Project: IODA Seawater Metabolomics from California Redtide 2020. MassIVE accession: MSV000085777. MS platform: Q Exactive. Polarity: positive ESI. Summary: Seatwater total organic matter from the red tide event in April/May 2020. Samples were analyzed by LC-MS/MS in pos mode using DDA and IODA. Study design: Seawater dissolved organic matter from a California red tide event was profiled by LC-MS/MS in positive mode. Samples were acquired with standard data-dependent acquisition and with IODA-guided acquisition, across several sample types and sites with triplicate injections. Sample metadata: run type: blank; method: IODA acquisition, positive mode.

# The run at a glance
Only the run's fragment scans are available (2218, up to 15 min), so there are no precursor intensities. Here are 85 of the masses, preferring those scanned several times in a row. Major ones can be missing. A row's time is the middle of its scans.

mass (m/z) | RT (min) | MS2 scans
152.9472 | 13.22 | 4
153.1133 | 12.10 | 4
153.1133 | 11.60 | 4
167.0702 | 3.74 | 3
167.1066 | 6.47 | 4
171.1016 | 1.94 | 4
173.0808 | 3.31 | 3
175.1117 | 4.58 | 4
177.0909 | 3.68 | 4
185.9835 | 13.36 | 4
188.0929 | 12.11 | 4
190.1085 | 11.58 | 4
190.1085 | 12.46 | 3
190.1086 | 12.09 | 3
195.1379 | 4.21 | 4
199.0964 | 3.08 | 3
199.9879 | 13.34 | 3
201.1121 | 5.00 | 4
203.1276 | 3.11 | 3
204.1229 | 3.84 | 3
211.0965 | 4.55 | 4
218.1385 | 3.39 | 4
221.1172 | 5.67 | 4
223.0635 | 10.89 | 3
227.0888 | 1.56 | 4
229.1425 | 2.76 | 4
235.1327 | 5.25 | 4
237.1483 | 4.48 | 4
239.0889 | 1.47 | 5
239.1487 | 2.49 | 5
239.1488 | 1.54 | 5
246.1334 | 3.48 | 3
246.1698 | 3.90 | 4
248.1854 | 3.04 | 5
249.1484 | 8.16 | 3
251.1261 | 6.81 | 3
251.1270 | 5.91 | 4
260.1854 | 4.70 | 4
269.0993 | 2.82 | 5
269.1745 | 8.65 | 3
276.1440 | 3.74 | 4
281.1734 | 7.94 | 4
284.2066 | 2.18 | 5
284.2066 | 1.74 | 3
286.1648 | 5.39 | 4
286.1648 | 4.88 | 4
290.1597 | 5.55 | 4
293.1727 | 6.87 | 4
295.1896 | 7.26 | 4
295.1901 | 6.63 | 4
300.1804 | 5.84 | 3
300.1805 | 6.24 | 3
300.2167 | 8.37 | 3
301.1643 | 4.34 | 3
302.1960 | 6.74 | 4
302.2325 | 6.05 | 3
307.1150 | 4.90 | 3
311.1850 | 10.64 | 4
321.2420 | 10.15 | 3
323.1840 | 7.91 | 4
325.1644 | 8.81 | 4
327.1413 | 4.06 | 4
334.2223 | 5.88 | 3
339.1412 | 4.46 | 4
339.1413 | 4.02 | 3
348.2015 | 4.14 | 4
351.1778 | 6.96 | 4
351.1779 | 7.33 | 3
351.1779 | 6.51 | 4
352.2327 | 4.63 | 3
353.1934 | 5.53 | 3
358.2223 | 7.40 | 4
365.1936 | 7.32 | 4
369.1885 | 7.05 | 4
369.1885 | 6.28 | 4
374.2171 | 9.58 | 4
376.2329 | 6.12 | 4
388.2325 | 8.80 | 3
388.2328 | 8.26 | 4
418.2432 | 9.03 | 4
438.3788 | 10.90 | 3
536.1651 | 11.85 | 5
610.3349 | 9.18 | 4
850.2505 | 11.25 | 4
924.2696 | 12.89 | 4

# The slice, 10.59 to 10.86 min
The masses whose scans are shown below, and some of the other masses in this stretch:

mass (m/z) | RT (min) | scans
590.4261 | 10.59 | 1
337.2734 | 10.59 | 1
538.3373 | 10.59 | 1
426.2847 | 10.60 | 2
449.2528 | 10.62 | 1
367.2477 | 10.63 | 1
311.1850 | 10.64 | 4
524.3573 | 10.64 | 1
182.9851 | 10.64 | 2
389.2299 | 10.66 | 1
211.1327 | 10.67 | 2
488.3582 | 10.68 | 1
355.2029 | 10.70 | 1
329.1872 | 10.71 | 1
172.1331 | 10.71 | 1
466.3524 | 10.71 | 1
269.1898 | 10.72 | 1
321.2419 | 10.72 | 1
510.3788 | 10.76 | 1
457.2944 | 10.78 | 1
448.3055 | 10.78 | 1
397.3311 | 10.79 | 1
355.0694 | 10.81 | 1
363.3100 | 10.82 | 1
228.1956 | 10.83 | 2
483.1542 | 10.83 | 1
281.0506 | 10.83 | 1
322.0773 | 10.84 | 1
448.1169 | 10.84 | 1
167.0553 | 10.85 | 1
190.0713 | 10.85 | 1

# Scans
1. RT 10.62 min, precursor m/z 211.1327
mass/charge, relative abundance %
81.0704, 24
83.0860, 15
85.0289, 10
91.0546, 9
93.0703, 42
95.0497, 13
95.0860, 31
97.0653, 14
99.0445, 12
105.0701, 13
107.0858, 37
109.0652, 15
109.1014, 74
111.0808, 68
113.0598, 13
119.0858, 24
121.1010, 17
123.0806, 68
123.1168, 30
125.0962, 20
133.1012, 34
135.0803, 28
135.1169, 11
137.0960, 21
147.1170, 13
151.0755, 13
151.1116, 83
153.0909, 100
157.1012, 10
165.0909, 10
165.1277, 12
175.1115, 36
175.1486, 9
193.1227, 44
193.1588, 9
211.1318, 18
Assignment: Composition C12H19O3+; not identified further.
Fragment ions: 81.0704 C6H9+; 83.0860 C6H11+; 85.0289 C4H5O2+; 91.0546 C7H7+; 93.0703 C7H9+; 95.0497 C6H7O+; 95.0860 C7H11+; 97.0653 C6H9O+; 99.0445 C5H7O2+; 105.0701 C8H9+; 107.0858 C8H11+; 109.0652 C7H9O+; 109.1014 C8H13+; 111.0808 C7H11O+; 113.0598 C6H9O2+ (C6H10O lost); 119.0858 C9H11+ (C3H8O3 lost); 123.1168 C9H15+ (C3H4O3 lost); 125.0962 C8H13O+ (C4H6O2 lost); 133.1012 C10H13+ (C2H6O3 lost); 135.0803 C9H11O+ (C3H8O2 lost); 135.1169 C10H15+ (C2H4O3 lost); 147.1170 C11H15+ (CH2O2 + H2O lost); 151.0755 C9H11O2+ (C3H8O lost); 151.1116 C10H15O+ (C2H4O2 lost); 153.0909 C9H13O2+ (C3H6O lost); 157.1012 C12H13+ (3 H2O lost); 165.0909 C10H13O2+ (C2H6O lost); 165.1277 C11H17O+ (CH2O2 lost); 175.1115 C12H15O+ (2 H2O lost); 193.1227 C12H17O2+ (H2O lost); 211.1318 C12H19O3+ precursor

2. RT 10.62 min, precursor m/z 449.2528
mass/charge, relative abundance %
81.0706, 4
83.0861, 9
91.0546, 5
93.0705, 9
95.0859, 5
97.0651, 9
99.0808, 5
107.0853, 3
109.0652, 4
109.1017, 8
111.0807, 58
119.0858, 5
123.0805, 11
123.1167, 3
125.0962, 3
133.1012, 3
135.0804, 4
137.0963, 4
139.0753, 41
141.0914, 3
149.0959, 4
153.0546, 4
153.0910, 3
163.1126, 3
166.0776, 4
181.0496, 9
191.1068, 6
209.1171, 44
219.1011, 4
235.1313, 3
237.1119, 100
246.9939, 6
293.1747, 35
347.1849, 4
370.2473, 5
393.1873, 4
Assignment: Composition C25H37O7+; not identified further.
Fragment ions: 83.0861 C6H11+; 91.0546 C7H7+; 93.0705 C7H9+; 95.0859 C7H11+; 97.0651 C6H9O+; 99.0808 C6H11O+; 109.1017 C8H13+; 111.0807 C7H11O+; 119.0858 C9H11+; 153.0546 C8H9O3+; 181.0496 C9H9O4+; 191.1068 C12H15O2+; 209.1171 C12H17O3+; 237.1119 C13H17O4+; 293.1747 C17H25O4+

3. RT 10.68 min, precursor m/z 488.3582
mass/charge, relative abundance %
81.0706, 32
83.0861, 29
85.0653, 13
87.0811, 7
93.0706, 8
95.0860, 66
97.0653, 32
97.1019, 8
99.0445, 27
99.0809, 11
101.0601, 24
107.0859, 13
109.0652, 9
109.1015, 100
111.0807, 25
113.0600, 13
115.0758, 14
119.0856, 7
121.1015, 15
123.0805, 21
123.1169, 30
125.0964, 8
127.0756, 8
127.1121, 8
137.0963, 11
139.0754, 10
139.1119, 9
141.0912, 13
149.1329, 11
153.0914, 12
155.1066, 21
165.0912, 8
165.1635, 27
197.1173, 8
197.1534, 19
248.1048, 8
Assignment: Ion formula probably C26H50NO7+.
Fragment ions: 81.0706 C6H9+; 83.0861 C6H11+; 85.0653 C5H9O+; 87.0811 C5H11O+; 93.0706 C7H9+; 95.0860 C7H11+; 97.0653 C6H9O+; 97.1019 C7H13+; 99.0445 C5H7O2+; 99.0809 C6H11O+; 101.0601 C5H9O2+; 107.0859 C8H11+; 109.0652 C7H9O+; 109.1015 C8H13+; 111.0807 C7H11O+; 113.0600 C6H9O2+; 115.0758 C6H11O2+; 119.0856 C9H11+; 123.1169 C9H15+; 125.0964 C8H13O+; 127.0756 C7H11O2+; 127.1121 C8H15O+; 139.1119 C9H15O+; 141.0912 C8H13O2+; 149.1329 C11H17+; 153.0914 C9H13O2+; 155.1066 C9H15O2+; 165.0912 C10H13O2+; 165.1635 C12H21+; 197.1173 C11H17O3+; 197.1534 C12H21O2+

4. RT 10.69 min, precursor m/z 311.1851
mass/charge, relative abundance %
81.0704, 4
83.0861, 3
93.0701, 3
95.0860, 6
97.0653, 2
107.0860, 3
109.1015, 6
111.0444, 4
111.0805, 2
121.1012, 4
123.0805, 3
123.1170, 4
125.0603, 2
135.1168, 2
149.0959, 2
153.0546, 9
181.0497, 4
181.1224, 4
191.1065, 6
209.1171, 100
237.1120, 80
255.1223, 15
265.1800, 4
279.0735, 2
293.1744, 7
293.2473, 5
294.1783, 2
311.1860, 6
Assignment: Ion formula probably C17H27O5+.
Fragment ions: 81.0704 C6H9+; 95.0860 C7H11+; 109.1015 C8H13+; 111.0444 C6H7O2+; 153.0546 C8H9O3+; 181.0497 C9H9O4+; 191.1065 C12H15O2+; 209.1171 C12H17O3+; 237.1120 C13H17O4+ (C4H10O lost); 255.1223 C13H19O5+ (C4H8 lost); 293.1744 C17H25O4+ (H2O lost); 311.1860 C17H27O5+ precursor

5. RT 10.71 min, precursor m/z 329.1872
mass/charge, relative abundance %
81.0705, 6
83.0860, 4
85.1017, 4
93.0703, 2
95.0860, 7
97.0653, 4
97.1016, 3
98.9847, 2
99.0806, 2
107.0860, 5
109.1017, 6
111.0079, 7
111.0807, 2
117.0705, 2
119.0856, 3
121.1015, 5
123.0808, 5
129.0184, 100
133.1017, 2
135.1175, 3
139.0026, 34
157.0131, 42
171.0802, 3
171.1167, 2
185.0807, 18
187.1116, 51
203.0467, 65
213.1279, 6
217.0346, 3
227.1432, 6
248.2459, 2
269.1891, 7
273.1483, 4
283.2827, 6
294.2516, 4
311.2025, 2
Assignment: Ion formula probably C17H30O4P+.

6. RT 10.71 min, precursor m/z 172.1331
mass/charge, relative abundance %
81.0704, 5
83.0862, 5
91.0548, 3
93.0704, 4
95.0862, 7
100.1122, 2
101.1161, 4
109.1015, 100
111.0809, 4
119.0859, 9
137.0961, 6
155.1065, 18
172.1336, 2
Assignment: Likely formula C9H14O2 ([M+NH4]+, ion C9H18NO2+).
Fragment ions: 81.0704 C6H9+ (C3H9NO2 lost); 83.0862 C6H11+ (C3H7NO2 lost); 95.0862 C7H11+ (C2H7NO2 lost); 109.1015 C8H13+ (CH5NO2 lost); 111.0809 C7H11O+ (C2H7NO lost); 119.0859 C9H11+ (2 H2O + NH3 lost); 155.1065 C9H15O2+ (NH3 lost); 172.1336 C9H18NO2+ precursor

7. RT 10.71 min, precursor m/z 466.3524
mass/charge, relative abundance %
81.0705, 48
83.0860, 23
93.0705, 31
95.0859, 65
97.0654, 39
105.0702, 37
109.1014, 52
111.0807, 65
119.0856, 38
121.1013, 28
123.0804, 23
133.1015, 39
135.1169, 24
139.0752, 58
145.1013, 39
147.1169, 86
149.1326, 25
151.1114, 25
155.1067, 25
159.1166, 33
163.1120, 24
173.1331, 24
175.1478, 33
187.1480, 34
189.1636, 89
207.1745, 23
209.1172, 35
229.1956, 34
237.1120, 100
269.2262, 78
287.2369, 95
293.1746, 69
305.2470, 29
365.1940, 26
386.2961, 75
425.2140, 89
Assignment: Likely formula C27H44O5 ([M+NH4]+, ion C27H48NO5+).
Fragment ions: 81.0705 C6H9+; 83.0860 C6H11+; 93.0705 C7H9+; 95.0859 C7H11+; 97.0654 C6H9O+; 105.0702 C8H9+; 109.1014 C8H13+; 111.0807 C7H11O+; 119.0856 C9H11+; 133.1015 C10H13+; 135.1169 C10H15+; 145.1013 C11H13+; 147.1169 C11H15+; 149.1326 C11H17+; 151.1114 C10H15O+; 155.1067 C9H15O2+; 159.1166 C12H15+; 163.1120 C11H15O+; 173.1331 C13H17+; 175.1478 C13H19+; 187.1480 C14H19+; 189.1636 C14H21+; 207.1745 C14H23O+; 209.1172 C12H17O3+; 229.1956 C17H25+; 237.1120 C13H17O4+; 287.2369 C20H31O+; 293.1746 C17H25O4+; 305.2470 C20H33O2+

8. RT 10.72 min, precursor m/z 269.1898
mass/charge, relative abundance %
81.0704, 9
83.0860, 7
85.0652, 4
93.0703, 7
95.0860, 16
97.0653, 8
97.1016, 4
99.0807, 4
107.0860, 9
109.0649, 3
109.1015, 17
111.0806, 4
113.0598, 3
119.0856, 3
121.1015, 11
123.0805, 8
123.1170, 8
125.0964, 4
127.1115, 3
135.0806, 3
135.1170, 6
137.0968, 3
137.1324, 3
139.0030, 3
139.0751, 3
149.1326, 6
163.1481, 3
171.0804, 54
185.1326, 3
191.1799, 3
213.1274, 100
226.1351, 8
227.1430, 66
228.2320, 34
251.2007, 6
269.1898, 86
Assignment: Composition C19H25O+; not identified further.
Ranked candidates for C19H24O [M+H]+: CC1CCCC2(C)C1=CC(=O)c1cc(C(C)C)ccc12 10%; none of these 90%
Fragment ions: 81.0704 C6H9+; 83.0860 C6H11+; 93.0703 C7H9+; 95.0860 C7H11+; 97.0653 C6H9O+; 97.1016 C7H13+; 107.0860 C8H11+; 109.1015 C8H13+; 123.1170 C9H15+; 125.0964 C8H13O+; 135.1170 C10H15+; 149.1326 C11H17+; 171.0804 C12H11O+ (C7H14 lost); 213.1274 C15H17O+ (C4H8 lost); 227.1430 C16H19O+ (C3H6 lost); 269.1898 C19H25O+ precursor

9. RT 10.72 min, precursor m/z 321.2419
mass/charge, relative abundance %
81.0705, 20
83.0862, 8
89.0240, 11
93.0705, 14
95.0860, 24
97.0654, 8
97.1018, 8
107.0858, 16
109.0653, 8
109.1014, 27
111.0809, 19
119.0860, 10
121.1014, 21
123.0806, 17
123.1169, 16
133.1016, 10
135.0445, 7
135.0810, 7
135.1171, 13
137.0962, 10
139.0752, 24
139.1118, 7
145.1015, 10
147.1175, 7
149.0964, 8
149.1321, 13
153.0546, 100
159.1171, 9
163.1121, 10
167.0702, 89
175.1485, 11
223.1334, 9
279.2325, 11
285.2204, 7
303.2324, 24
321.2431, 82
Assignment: Composition C20H33O3+; not identified further.
Fragment ions: 81.0705 C6H9+; 83.0862 C6H11+; 89.0240 C3H5O3+; 93.0705 C7H9+; 95.0860 C7H11+; 97.0654 C6H9O+; 97.1018 C7H13+; 107.0858 C8H11+; 109.0653 C7H9O+; 109.1014 C8H13+; 111.0809 C7H11O+; 119.0860 C9H11+; 123.1169 C9H15+; 133.1016 C10H13+; 135.0445 C8H7O2+; 135.0810 C9H11O+; 135.1171 C10H15+; 139.1118 C9H15O+; 145.1015 C11H13+; 147.1175 C11H15+; 149.0964 C10H13O+; 149.1321 C11H17+; 153.0546 C8H9O3+; 159.1171 C12H15+; 163.1121 C11H15O+; 167.0702 C9H11O3+; 175.1485 C13H19+; 223.1334 C13H19O3+ (C7H14 lost); 279.2325 C18H31O2+ (C2H2O lost); 303.2324 C20H31O2+ (H2O lost); 321.2431 C20H33O3+ precursor

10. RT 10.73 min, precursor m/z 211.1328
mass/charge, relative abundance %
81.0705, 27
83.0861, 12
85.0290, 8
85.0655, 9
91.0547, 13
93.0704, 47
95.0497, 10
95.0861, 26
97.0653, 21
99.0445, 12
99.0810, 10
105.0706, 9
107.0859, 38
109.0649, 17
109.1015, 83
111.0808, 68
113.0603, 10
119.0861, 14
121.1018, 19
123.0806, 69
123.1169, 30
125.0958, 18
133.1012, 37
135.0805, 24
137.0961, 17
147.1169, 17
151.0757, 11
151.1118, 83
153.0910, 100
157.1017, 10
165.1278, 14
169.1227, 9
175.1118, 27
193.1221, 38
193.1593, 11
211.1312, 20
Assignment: Likely formula C12H18O3 ([M+H]+, ion C12H19O3+).
Fragment ions: 81.0705 C6H9+; 83.0861 C6H11+; 85.0290 C4H5O2+; 85.0655 C5H9O+; 91.0547 C7H7+; 93.0704 C7H9+; 95.0497 C6H7O+; 95.0861 C7H11+; 97.0653 C6H9O+; 99.0445 C5H7O2+; 99.0810 C6H11O+; 105.0706 C8H9+; 107.0859 C8H11+; 109.0649 C7H9O+; 109.1015 C8H13+; 111.0808 C7H11O+; 113.0603 C6H9O2+ (C6H10O lost); 119.0861 C9H11+ (C3H8O3 lost); 123.1169 C9H15+ (C3H4O3 lost); 125.0958 C8H13O+ (C4H6O2 lost); 133.1012 C10H13+ (C2H6O3 lost); 135.0805 C9H11O+ (C3H8O2 lost); 147.1169 C11H15+ (CH2O2 + H2O lost); 151.0757 C9H11O2+ (C3H8O lost); 151.1118 C10H15O+ (C2H4O2 lost); 153.0910 C9H13O2+ (C3H6O lost); 157.1017 C12H13+ (3 H2O lost); 165.1278 C11H17O+ (CH2O2 lost); 169.1227 C10H17O2+ (C2H2O lost); 175.1118 C12H15O+ (2 H2O lost); 193.1221 C12H17O2+ (H2O lost); 211.1312 C12H19O3+ precursor

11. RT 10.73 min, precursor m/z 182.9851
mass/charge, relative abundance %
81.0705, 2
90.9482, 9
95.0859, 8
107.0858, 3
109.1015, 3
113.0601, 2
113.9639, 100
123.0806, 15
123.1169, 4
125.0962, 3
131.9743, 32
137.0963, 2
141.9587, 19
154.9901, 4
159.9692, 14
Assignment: No formula scored well. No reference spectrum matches.

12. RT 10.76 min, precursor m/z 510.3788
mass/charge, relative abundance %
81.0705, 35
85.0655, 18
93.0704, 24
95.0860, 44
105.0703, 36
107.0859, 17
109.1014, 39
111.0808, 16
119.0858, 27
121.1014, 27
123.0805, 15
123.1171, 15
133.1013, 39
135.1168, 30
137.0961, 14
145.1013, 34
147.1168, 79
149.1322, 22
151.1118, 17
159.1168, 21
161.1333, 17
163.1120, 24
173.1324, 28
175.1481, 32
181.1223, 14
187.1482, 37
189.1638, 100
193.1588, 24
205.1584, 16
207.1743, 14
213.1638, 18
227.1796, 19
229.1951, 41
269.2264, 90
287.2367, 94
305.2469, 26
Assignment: Composition C29H52NO6+; not identified further.
Fragment ions: 81.0705 C6H9+; 85.0655 C5H9O+; 93.0704 C7H9+; 95.0860 C7H11+; 105.0703 C8H9+; 107.0859 C8H11+; 109.1014 C8H13+; 111.0808 C7H11O+; 119.0858 C9H11+; 123.1171 C9H15+; 133.1013 C10H13+; 135.1168 C10H15+; 145.1013 C11H13+; 147.1168 C11H15+; 149.1322 C11H17+; 151.1118 C10H15O+; 159.1168 C12H15+; 161.1333 C12H17+; 163.1120 C11H15O+; 173.1324 C13H17+; 175.1481 C13H19+; 181.1223 C11H17O2+; 187.1482 C14H19+; 189.1638 C14H21+; 193.1588 C13H21O+; 205.1584 C14H21O+; 207.1743 C14H23O+; 213.1638 C16H21+; 227.1796 C17H23+; 229.1951 C17H25+; 269.2264 C20H29+; 287.2367 C20H31O+; 305.2469 C20H33O2+

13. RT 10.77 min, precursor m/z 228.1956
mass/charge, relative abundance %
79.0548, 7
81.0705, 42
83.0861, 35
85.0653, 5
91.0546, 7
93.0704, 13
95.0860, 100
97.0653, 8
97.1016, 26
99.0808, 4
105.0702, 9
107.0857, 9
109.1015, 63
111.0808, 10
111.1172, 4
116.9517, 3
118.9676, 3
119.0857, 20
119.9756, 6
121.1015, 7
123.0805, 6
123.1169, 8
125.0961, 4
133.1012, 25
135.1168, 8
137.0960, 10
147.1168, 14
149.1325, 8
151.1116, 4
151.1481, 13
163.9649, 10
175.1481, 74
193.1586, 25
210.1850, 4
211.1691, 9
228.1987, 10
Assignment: Composition C13H26NO2+; not identified further. Likely class: Fatty Acyls.
Fragment ions: 79.0548 C6H7+; 81.0705 C6H9+; 83.0861 C6H11+; 85.0653 C5H9O+; 91.0546 C7H7+; 93.0704 C7H9+; 95.0860 C7H11+; 97.0653 C6H9O+; 97.1016 C7H13+; 99.0808 C6H11O+; 105.0702 C8H9+; 107.0857 C8H11+; 109.1015 C8H13+; 111.0808 C7H11O+; 111.1172 C8H15+; 119.0857 C9H11+; 123.1169 C9H15+; 133.1012 C10H13+; 135.1168 C10H15+; 147.1168 C11H15+; 149.1325 C11H17+; 151.1481 C11H19+ (C2H7NO2 lost); 175.1481 C13H19+ (2 H2O + NH3 lost); 193.1586 C13H21O+ (H2O + NH3 lost); 211.1691 C13H23O2+ (NH3 lost); 228.1987 C13H26NO2+ precursor

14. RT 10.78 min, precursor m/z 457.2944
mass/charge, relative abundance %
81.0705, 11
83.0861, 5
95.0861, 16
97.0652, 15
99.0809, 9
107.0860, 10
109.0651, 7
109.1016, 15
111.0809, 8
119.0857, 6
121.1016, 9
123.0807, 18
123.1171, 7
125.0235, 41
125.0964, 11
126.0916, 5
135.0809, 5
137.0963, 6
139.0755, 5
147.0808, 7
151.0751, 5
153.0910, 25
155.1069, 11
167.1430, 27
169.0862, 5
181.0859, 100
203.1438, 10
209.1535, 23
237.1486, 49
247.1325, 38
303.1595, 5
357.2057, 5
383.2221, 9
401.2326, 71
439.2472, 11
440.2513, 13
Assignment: Precursor loses C4H8 to 401.2326. Ranked ion formulas (unconfirmed): C28H41O5+ 0.85. Assuming C28H41O5+: fragments: 401.2326 C24H33O5+, 383.2221 C24H31O4+, 357.2057 C22H29O4+, 303.1595 C18H23O4+, 247.1325 C15H19O3+, 237.1486 C14H21O3+, 209.1535 C13H21O2+, 203.1438 C14H19O+, 181.0859 C10H13O3+, 169.0862 C9H13O3+, 167.1430 C11H19O+, 155.1069 C9H15O2+, 153.0910 C9H13O2+, 151.0751 C9H11O2+, 147.0808 C10H11O+, 135.0809 C9H11O+, 125.0964 C8H13O+, 125.0235 C6H5O3+, 123.1171 C9H15+, 119.0857 C9H11+, 111.0809 C7H11O+, 109.1016 C8H13+, 109.0651 C7H9O+, 107.0860 C8H11+, 99.0809 C6H11O+, 97.0652 C6H9O+, 95.0861 C7H11+, 83.0861 C6H11+, 81.0705 C6H9+. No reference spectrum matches.

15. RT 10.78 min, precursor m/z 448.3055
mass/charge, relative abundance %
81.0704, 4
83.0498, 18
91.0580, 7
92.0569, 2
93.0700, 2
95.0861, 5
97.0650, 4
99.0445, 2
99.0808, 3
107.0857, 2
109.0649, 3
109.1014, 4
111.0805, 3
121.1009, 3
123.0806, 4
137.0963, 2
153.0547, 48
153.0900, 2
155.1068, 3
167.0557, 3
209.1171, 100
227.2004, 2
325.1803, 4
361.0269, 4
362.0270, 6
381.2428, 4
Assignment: Ion formula probably C26H42NO5+.
Fragment ions: 83.0498 C5H7O+; 95.0861 C7H11+; 109.1014 C8H13+; 153.0547 C8H9O3+; 209.1171 C12H17O3+

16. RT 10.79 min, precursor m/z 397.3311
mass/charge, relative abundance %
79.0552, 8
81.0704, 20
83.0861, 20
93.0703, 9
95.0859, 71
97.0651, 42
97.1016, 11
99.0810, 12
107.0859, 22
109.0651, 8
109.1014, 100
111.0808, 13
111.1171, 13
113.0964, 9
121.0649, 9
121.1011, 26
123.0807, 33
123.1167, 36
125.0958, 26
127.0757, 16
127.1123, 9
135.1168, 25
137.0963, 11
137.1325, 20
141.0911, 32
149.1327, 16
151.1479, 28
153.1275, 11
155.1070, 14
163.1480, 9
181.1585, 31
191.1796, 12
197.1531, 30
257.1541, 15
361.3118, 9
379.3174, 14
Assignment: Composition C24H45O4+; not identified further.
Fragment ions: 79.0552 C6H7+; 81.0704 C6H9+; 83.0861 C6H11+; 93.0703 C7H9+; 95.0859 C7H11+; 97.0651 C6H9O+; 97.1016 C7H13+; 99.0810 C6H11O+; 107.0859 C8H11+; 109.0651 C7H9O+; 109.1014 C8H13+; 111.0808 C7H11O+; 111.1171 C8H15+; 113.0964 C7H13O+; 121.0649 C8H9O+; 123.1167 C9H15+; 125.0958 C8H13O+; 127.0757 C7H11O2+; 127.1123 C8H15O+; 135.1168 C10H15+; 137.1325 C10H17+; 141.0911 C8H13O2+; 149.1327 C11H17+; 151.1479 C11H19+; 153.1275 C10H17O+; 155.1070 C9H15O2+; 163.1480 C12H19+; 181.1585 C12H21O+; 191.1796 C14H23+; 197.1531 C12H21O2+; 361.3118 C24H41O2+ (2 H2O lost)

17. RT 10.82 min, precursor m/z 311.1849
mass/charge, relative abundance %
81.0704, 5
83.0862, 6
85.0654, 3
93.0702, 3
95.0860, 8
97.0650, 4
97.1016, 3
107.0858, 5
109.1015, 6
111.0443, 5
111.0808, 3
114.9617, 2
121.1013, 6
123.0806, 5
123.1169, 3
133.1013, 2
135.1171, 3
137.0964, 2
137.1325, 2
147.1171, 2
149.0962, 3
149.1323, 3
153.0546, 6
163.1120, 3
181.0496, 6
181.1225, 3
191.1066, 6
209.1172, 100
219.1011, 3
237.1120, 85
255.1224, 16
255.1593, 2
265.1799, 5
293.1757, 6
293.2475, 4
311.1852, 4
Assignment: Composition C17H27O5+; not identified further.
Fragment ions: 81.0704 C6H9+; 83.0862 C6H11+; 95.0860 C7H11+; 107.0858 C8H11+; 109.1015 C8H13+; 111.0443 C6H7O2+; 153.0546 C8H9O3+; 181.0496 C9H9O4+; 191.1066 C12H15O2+; 209.1172 C12H17O3+; 237.1120 C13H17O4+ (C4H10O lost); 255.1224 C13H19O5+ (C4H8 lost); 265.1799 C16H25O3+ (CH2O2 lost); 293.1757 C17H25O4+ (H2O lost); 311.1852 C17H27O5+ precursor

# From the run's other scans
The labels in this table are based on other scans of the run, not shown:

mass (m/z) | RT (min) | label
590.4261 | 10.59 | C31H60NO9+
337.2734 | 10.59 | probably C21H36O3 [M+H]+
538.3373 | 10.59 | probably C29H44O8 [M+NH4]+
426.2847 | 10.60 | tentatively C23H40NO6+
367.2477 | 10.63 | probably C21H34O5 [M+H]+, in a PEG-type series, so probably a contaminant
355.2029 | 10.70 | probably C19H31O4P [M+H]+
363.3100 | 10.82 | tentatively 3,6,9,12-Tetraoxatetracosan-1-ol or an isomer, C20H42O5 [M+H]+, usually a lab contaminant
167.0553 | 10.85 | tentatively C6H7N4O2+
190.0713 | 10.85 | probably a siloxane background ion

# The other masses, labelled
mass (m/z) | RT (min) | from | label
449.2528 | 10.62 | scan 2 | C25H37O7+
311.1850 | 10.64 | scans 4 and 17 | tentatively C17H27O5+
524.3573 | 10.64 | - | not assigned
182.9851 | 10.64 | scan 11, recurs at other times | not assigned (perhaps background, or a peak's tail)
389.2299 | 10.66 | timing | probably [M+Na]+ of the molecule that gives 367.2477 (C21H34O5), in a PEG-type series, so probably a contaminant
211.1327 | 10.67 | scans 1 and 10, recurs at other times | probably C12H18O3 [M+H]+ (perhaps background, or a peak's tail)
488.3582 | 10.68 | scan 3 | tentatively C26H50NO7+
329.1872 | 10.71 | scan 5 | tentatively C17H30O4P+
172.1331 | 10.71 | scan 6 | probably C9H14O2 [M+NH4]+
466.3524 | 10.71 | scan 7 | probably C27H44O5 [M+NH4]+
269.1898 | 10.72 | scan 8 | C19H25O+
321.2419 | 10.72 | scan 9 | C20H33O3+
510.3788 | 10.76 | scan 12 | C29H52NO6+
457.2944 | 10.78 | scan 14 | not assigned
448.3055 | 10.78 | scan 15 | tentatively C26H42NO5+
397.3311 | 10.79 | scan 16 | C24H45O4+
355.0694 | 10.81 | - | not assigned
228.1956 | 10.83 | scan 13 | C13H26NO2+
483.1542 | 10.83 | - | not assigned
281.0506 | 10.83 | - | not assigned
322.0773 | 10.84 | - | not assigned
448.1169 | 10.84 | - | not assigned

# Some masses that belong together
- At 10.63 min, 2 masses probably come from one molecule, C21H34O5, in a PEG-type series, so probably a contaminant: 367.2477 [M+H]+ and 389.2299 [M+Na]+.